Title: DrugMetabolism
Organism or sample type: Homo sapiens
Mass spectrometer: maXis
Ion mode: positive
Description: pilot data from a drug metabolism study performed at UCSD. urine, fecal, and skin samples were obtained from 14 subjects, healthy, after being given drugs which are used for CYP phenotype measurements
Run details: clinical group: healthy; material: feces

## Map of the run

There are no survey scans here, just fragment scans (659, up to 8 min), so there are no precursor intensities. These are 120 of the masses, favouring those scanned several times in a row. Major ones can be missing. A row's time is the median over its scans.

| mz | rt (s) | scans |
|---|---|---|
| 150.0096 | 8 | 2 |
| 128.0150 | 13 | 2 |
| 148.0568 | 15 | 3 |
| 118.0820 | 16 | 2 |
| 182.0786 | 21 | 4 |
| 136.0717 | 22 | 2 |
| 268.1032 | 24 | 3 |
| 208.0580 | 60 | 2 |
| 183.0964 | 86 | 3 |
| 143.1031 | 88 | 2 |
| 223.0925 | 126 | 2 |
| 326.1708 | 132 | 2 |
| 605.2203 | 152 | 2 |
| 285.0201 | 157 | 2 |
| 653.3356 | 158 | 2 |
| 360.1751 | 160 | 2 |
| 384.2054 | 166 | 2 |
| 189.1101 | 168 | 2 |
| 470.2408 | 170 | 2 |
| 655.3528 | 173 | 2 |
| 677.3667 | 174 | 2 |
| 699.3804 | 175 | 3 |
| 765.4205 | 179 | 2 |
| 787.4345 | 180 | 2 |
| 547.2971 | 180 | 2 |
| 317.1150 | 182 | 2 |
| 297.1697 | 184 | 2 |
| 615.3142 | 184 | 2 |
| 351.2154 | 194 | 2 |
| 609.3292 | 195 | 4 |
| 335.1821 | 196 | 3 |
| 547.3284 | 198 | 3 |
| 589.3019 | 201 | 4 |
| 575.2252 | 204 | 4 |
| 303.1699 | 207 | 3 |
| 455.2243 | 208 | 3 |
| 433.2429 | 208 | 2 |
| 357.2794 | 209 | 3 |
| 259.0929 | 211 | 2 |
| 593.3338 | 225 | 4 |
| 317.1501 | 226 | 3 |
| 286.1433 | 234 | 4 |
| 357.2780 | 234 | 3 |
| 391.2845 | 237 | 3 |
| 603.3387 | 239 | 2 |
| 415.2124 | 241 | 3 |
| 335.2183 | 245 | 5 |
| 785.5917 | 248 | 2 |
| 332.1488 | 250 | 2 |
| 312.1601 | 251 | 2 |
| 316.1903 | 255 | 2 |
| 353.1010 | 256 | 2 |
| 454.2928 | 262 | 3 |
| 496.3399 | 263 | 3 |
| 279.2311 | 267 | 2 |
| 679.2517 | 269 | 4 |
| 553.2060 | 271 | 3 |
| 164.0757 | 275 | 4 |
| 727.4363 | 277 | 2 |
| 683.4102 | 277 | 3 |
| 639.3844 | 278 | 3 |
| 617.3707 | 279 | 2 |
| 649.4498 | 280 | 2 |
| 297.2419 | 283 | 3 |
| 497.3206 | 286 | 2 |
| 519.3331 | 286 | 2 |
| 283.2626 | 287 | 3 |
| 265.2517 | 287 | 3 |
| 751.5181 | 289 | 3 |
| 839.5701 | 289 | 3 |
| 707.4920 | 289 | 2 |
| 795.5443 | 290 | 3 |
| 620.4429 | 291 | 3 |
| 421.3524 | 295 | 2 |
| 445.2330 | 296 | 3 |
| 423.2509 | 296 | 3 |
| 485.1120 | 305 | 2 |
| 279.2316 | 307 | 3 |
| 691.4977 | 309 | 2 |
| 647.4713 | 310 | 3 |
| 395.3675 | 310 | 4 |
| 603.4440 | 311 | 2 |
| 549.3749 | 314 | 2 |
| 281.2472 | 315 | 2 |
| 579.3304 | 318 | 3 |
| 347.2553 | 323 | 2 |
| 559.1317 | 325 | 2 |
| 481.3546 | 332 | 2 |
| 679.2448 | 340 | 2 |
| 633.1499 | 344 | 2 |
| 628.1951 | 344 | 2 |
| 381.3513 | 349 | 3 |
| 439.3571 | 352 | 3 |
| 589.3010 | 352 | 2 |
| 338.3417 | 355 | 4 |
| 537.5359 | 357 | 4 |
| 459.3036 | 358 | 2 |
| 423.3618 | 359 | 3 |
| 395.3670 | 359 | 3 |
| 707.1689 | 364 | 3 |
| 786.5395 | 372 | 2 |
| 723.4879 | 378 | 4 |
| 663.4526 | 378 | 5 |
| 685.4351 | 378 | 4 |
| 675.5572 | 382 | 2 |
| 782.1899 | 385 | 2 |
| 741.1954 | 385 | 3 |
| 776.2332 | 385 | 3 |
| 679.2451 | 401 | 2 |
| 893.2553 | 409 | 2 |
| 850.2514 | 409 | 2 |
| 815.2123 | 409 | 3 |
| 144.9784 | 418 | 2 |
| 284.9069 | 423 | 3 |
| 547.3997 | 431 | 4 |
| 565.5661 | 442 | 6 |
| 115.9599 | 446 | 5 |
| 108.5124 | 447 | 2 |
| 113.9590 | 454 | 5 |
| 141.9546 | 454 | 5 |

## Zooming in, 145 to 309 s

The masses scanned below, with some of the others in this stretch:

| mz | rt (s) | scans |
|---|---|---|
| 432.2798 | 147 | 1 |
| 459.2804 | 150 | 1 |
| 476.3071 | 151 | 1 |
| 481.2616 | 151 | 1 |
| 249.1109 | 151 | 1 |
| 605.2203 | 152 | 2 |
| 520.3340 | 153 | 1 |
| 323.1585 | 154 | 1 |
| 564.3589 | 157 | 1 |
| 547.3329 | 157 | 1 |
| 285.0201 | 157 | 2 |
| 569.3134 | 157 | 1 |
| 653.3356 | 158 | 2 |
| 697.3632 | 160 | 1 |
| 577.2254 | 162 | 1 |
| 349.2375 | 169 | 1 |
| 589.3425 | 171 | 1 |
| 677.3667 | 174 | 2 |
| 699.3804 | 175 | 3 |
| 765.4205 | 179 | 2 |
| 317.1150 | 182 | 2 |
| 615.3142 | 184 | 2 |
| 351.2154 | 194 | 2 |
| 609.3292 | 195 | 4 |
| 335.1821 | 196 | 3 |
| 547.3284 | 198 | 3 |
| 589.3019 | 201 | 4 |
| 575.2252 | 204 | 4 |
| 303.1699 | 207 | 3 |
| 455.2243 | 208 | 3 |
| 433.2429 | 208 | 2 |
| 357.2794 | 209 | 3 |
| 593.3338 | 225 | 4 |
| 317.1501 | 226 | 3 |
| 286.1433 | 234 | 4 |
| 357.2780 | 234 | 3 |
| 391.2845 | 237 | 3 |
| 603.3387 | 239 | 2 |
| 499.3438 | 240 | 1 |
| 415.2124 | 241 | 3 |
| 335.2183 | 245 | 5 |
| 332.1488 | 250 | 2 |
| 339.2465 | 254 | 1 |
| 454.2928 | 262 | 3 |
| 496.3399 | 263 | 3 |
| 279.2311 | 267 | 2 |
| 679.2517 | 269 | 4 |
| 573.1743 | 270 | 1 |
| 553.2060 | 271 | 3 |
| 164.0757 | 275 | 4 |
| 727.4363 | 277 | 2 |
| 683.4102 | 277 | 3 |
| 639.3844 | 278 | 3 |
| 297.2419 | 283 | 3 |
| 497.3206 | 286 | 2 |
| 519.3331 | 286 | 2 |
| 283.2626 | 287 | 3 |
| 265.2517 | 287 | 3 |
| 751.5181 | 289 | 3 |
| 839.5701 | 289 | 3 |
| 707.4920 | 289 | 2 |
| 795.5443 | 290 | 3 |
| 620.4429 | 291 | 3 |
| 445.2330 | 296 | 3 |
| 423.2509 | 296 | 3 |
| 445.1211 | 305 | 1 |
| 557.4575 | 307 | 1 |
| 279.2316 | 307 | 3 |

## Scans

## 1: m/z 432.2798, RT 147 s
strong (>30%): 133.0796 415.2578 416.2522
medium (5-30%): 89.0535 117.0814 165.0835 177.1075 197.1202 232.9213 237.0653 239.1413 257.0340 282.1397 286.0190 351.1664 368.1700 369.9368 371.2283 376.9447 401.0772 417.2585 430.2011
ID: Tentative composition C18H42NO10+. This ion alone may not settle the call.

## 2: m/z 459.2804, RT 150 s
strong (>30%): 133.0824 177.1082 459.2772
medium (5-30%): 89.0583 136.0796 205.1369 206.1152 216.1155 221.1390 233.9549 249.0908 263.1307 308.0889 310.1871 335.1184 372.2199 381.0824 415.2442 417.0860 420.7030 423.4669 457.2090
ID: Composition C20H43O11+; not identified further. This scan alone may not settle the call. Some main peaks are unassigned, so the spectrum may be mixed.

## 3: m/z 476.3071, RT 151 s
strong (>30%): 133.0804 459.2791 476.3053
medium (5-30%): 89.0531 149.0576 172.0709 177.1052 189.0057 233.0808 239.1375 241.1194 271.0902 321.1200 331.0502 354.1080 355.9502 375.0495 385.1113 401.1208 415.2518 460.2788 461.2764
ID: Likely decaethylene glycol, OCCOCCOCCOCCOCCOCCOCCOCCOCCOCCO (C20H42O11, [M+NH4]+). This scan alone may not settle the call.
Annotated peaks:
149.0576 C9H9O2+
233.0808 C13H13O4+
241.1194 C16H17O2+
415.2518 C18H39O10+ (piece *OCCOCCOCCOCCOCCOCCOCCOCCOCCO)
459.2791 C20H43O11+
476.3053 C20H46NO11+ (precursor)
Possible structures for C20H42O11 [M+NH4]+ (probability):
79% decaethylene glycol, OCCOCCOCCOCCOCCOCCOCCOCCOCCOCCO
3% COC(COCCOCCOCCOCCOCCOCCOCCOCCO)OC
18% other

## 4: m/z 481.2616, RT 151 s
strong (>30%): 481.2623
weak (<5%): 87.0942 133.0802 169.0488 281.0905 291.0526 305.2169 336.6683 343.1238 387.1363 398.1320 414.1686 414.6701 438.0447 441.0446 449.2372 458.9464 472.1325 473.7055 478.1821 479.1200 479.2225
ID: Elutes with scan 3, and together they fit one molecule, C20H42O11, as [M+NH4]+ there and [M+Na]+ here. So this ion is probably C20H42NaO11+.

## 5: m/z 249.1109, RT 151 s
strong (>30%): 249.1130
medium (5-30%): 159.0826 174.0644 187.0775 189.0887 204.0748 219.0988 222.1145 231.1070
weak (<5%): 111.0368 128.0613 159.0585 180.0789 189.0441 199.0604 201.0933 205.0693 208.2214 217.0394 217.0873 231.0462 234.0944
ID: Composition C14H17O4+; not identified further. This scan alone may not settle the call.

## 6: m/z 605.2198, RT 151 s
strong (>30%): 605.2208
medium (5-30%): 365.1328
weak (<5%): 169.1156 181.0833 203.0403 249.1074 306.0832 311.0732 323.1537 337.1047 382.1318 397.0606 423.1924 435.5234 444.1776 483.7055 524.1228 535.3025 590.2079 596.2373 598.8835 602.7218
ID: Composition C28H38NaO13+; not identified further. This scan alone may not settle the call.

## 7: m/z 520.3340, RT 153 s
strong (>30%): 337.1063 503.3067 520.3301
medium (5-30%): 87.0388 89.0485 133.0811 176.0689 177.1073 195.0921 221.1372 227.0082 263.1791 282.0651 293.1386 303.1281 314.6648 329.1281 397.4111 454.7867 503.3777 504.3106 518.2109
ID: Tentative composition C22H50NO12+. This scan alone may not settle the call.

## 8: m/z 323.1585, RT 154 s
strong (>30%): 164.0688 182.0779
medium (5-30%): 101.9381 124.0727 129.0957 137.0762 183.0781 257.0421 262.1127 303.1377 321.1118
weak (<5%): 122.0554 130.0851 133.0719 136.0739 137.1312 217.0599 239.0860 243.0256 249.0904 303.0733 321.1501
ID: Tentative composition C16H23N2O5+. This spectrum alone may not be enough to confirm it. Some main peaks are unassigned, so the spectrum may be mixed.

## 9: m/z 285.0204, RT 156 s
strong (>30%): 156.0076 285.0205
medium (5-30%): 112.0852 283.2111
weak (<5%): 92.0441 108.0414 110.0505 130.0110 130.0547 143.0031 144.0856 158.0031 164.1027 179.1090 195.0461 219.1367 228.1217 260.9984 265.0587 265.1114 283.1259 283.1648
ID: [M+H]+ of C10H9ClN4O2S; best candidate, uncertain: Sulfachloropyridazine, Nc1ccc(S(=O)(=O)Nc2ccc(Cl)nn2)cc1.
Possible structures for C10H9ClN4O2S [M+H]+ (probability):
58% Sulfachloropyridazine, Nc1ccc(S(=O)(=O)Nc2ccc(Cl)nn2)cc1
30% Sulfaclozine, Nc1ccc(S(=O)(=O)Nc2cncc(Cl)n2)cc1
3% sulfachlorpyrazine, Nc1ccc(S(=O)(=O)Nc2cnc(Cl)cn2)cc1
9% other

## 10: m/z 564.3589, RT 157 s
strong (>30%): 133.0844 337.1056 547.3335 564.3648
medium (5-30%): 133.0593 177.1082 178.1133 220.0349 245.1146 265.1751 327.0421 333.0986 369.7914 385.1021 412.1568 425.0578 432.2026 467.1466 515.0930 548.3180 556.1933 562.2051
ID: Composition C24H54NO13+; not identified further. This scan alone may not settle the call. Some main peaks are unassigned, so the spectrum may be mixed.

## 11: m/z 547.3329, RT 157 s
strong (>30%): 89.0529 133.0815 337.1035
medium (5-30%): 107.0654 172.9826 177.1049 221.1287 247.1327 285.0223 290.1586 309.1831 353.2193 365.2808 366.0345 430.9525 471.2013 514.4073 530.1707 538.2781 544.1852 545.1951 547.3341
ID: Tentative composition C24H51O13+. This scan alone may not settle the call. Some main peaks are unassigned, so the spectrum may be mixed.

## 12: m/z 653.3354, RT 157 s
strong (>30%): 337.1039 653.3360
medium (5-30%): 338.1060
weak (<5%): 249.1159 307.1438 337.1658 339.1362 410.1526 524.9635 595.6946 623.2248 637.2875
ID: Likely formula C28H54O15 ([M+Na]+, ion C28H54NaO15+). This ion alone may not settle the call.

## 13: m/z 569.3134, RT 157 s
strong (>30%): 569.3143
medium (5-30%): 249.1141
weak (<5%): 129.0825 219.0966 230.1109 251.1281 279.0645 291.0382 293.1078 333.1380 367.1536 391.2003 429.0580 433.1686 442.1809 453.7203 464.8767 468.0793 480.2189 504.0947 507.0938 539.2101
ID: Tentative composition C24H50NaO13+. This ion alone may not settle the call.

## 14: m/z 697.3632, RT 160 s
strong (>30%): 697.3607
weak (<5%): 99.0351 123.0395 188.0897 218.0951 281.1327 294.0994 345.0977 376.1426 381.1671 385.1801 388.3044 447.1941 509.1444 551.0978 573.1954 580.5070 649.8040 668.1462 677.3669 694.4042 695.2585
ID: Tentative composition C30H58NaO16+. This ion alone may not settle the call.

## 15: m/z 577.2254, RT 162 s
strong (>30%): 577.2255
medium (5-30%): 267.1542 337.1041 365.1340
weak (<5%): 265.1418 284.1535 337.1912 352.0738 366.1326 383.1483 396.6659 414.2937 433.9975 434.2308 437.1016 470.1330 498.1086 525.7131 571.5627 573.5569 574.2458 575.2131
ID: Likely formula C27H38O12 ([M+Na]+, ion C27H38NaO12+). This ion alone may not settle the call.
Annotated peaks:
267.1542 C13H24NaO4+
337.1041 C18H18NaO5+
365.1340 C20H22NaO5+
577.2255 C27H38NaO12+ (precursor)

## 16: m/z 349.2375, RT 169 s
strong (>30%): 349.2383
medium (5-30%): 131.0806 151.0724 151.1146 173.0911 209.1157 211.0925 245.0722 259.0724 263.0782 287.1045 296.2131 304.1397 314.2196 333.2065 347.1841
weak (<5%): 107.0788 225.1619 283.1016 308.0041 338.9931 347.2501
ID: Tentative composition C21H33O4+. This scan alone may not settle the call.

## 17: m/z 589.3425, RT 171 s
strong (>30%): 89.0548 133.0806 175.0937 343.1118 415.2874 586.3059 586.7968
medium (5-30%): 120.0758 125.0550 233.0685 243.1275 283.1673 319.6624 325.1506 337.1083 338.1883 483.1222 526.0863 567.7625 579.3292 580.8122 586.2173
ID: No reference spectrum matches. No formula scored well.

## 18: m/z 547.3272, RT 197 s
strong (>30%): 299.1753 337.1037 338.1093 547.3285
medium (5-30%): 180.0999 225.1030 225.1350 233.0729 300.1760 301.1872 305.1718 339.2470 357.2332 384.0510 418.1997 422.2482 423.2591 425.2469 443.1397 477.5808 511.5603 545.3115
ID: Tentative composition C32H43N4O4+. This spectrum alone may not be enough to confirm it.
Annotated peaks:
225.1030 C14H13N2O+
357.2332 C25H29N2+
418.1997 C26H28NO4+
422.2482 C30H32NO+
423.2591 C26H35N2O3+
425.2469 C30H33O2+
547.3285 C32H43N4O4+ (precursor)

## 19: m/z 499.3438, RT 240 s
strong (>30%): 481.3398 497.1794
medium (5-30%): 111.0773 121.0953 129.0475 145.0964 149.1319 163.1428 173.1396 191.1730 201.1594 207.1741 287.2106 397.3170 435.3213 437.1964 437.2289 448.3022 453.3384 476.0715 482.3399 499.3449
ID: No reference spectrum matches. No formula scored well. Precursor loses CH2O2 to 453.3384. Small ions: 121.0953 C4H13N2O2+.

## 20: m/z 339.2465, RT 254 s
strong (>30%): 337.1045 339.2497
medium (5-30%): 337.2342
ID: Tentative composition C18H36NaO4+. This scan alone may not settle the call. Some main peaks are unassigned, so the spectrum may be mixed.

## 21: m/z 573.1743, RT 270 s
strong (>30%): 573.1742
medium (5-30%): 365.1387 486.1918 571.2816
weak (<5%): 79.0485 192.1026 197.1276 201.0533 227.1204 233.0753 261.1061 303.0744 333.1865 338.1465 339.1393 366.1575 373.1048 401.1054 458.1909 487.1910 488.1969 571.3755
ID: Composition C30H30NaO10+; not identified further. This ion alone may not settle the call.

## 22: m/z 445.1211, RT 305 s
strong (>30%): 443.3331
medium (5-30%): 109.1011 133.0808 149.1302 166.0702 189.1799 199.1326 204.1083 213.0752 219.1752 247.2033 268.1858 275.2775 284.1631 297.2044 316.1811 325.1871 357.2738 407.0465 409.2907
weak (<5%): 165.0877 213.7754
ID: Tentative composition C23H20F3N2O2S+. This ion alone may not settle the call. Some main peaks are unassigned, so the spectrum may be mixed.

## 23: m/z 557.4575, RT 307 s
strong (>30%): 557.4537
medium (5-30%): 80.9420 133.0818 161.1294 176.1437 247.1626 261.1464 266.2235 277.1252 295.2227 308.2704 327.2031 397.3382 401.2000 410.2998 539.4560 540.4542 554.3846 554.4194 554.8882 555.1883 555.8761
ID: Tentative composition C36H61O4+. This ion alone may not settle the call.

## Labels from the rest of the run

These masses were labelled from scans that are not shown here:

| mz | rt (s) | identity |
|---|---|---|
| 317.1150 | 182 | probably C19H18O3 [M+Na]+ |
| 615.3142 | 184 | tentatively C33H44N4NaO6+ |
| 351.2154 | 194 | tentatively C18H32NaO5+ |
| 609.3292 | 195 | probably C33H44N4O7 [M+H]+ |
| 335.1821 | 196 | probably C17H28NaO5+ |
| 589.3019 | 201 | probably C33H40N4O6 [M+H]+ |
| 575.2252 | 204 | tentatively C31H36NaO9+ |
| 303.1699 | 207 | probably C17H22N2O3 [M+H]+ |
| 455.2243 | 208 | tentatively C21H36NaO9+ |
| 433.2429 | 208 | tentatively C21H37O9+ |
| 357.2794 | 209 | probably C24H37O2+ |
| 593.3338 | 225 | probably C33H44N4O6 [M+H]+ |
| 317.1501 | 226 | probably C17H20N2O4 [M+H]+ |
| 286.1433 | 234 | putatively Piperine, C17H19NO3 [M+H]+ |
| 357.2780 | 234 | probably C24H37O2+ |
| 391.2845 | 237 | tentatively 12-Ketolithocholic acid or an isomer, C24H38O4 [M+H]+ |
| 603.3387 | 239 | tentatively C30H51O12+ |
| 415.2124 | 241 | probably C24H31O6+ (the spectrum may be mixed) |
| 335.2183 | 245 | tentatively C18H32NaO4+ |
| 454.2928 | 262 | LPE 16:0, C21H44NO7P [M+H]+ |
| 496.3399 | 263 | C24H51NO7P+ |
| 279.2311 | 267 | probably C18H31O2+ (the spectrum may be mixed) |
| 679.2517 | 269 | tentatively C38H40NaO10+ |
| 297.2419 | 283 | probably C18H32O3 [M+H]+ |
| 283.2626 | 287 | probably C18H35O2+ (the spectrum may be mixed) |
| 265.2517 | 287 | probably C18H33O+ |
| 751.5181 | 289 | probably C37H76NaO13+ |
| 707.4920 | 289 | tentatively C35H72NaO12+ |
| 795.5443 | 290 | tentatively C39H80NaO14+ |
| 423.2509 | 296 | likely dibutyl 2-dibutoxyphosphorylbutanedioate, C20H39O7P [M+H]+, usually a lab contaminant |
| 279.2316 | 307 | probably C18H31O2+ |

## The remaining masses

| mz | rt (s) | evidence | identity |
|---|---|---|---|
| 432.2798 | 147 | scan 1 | tentatively C18H42NO10+, in a PEG-type series, so probably a contaminant |
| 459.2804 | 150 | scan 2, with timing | probably [M+H]+ of the molecule that gives 476.3071 (likely decaethylene glycol), usually a lab contaminant |
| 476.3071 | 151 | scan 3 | likely decaethylene glycol, C20H42O11 [M+NH4]+, usually a lab contaminant |
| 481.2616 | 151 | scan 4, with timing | probably [M+Na]+ of the molecule that gives 476.3071 (likely decaethylene glycol), usually a lab contaminant |
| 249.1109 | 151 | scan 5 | probably C14H17O4+ |
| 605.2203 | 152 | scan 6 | probably C28H38NaO13+ |
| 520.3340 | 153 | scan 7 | tentatively C22H50NO12+, in a PEG-type series, so probably a contaminant |
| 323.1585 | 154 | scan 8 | tentatively C16H23N2O5+ (the spectrum may be mixed) |
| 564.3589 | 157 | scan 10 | probably C24H54NO13+ (the spectrum may be mixed), in a PEG-type series, so probably a contaminant |
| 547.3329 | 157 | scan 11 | tentatively C24H51O13+ (the spectrum may be mixed) |
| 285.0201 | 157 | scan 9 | tentatively Sulfachloropyridazine, C10H9ClN4O2S [M+H]+, often an added standard |
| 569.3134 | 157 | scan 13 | tentatively C24H50NaO13+ |
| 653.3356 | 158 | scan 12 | probably C28H54O15 [M+Na]+ |
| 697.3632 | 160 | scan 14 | tentatively C30H58NaO16+ |
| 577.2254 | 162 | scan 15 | probably C27H38O12 [M+Na]+ |
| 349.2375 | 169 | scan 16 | tentatively C21H33O4+ |
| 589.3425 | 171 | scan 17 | unlabelled |
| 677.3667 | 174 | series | likely an ethoxylated polymer, one of a series with steps of C2H4O |
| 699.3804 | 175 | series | likely an ethoxylated polymer, one of a series with steps of C2H4O |
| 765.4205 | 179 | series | likely an ethoxylated polymer, one of a series with steps of C2H4O |
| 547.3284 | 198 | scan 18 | tentatively C32H43N4O4+ |
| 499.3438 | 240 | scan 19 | unlabelled |
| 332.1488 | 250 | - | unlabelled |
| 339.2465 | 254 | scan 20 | tentatively C18H36NaO4+ (the spectrum may be mixed) |
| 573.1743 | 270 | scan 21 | probably C30H30NaO10+ |
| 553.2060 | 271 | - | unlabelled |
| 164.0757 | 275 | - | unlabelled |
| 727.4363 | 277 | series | likely an ethoxylated polymer, one of a series with steps of C2H4O |
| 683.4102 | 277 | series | likely an ethoxylated polymer, one of a series with steps of C2H4O |
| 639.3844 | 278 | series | likely an ethoxylated polymer, one of a series with steps of C2H4O |
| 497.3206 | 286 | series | likely an ethoxylated polymer, one of a series with steps of C2H4O |
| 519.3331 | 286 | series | likely an ethoxylated polymer, one of a series with steps of C2H4O |
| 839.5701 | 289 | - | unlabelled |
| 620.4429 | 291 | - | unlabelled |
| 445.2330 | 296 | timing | probably [M+Na]+ of the molecule that gives 423.2509 (likely dibutyl 2-dibutoxyphosphorylbutanedioate), usually a lab contaminant |
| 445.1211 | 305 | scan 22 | tentatively C23H20F3N2O2S+ (the spectrum may be mixed) |
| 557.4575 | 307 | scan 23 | tentatively C36H61O4+ |

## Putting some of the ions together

- At 151 s, 3 masses probably come from one molecule, likely decaethylene glycol (C20H42O11), usually a lab contaminant: 476.3071 [M+NH4]+, 459.2804 [M+H]+ and 481.2616 [M+Na]+.
- At 296 s, 2 masses probably come from one molecule, likely dibutyl 2-dibutoxyphosphorylbutanedioate (C20H39O7P), usually a lab contaminant: 423.2509 [M+H]+ and 445.2330 [M+Na]+.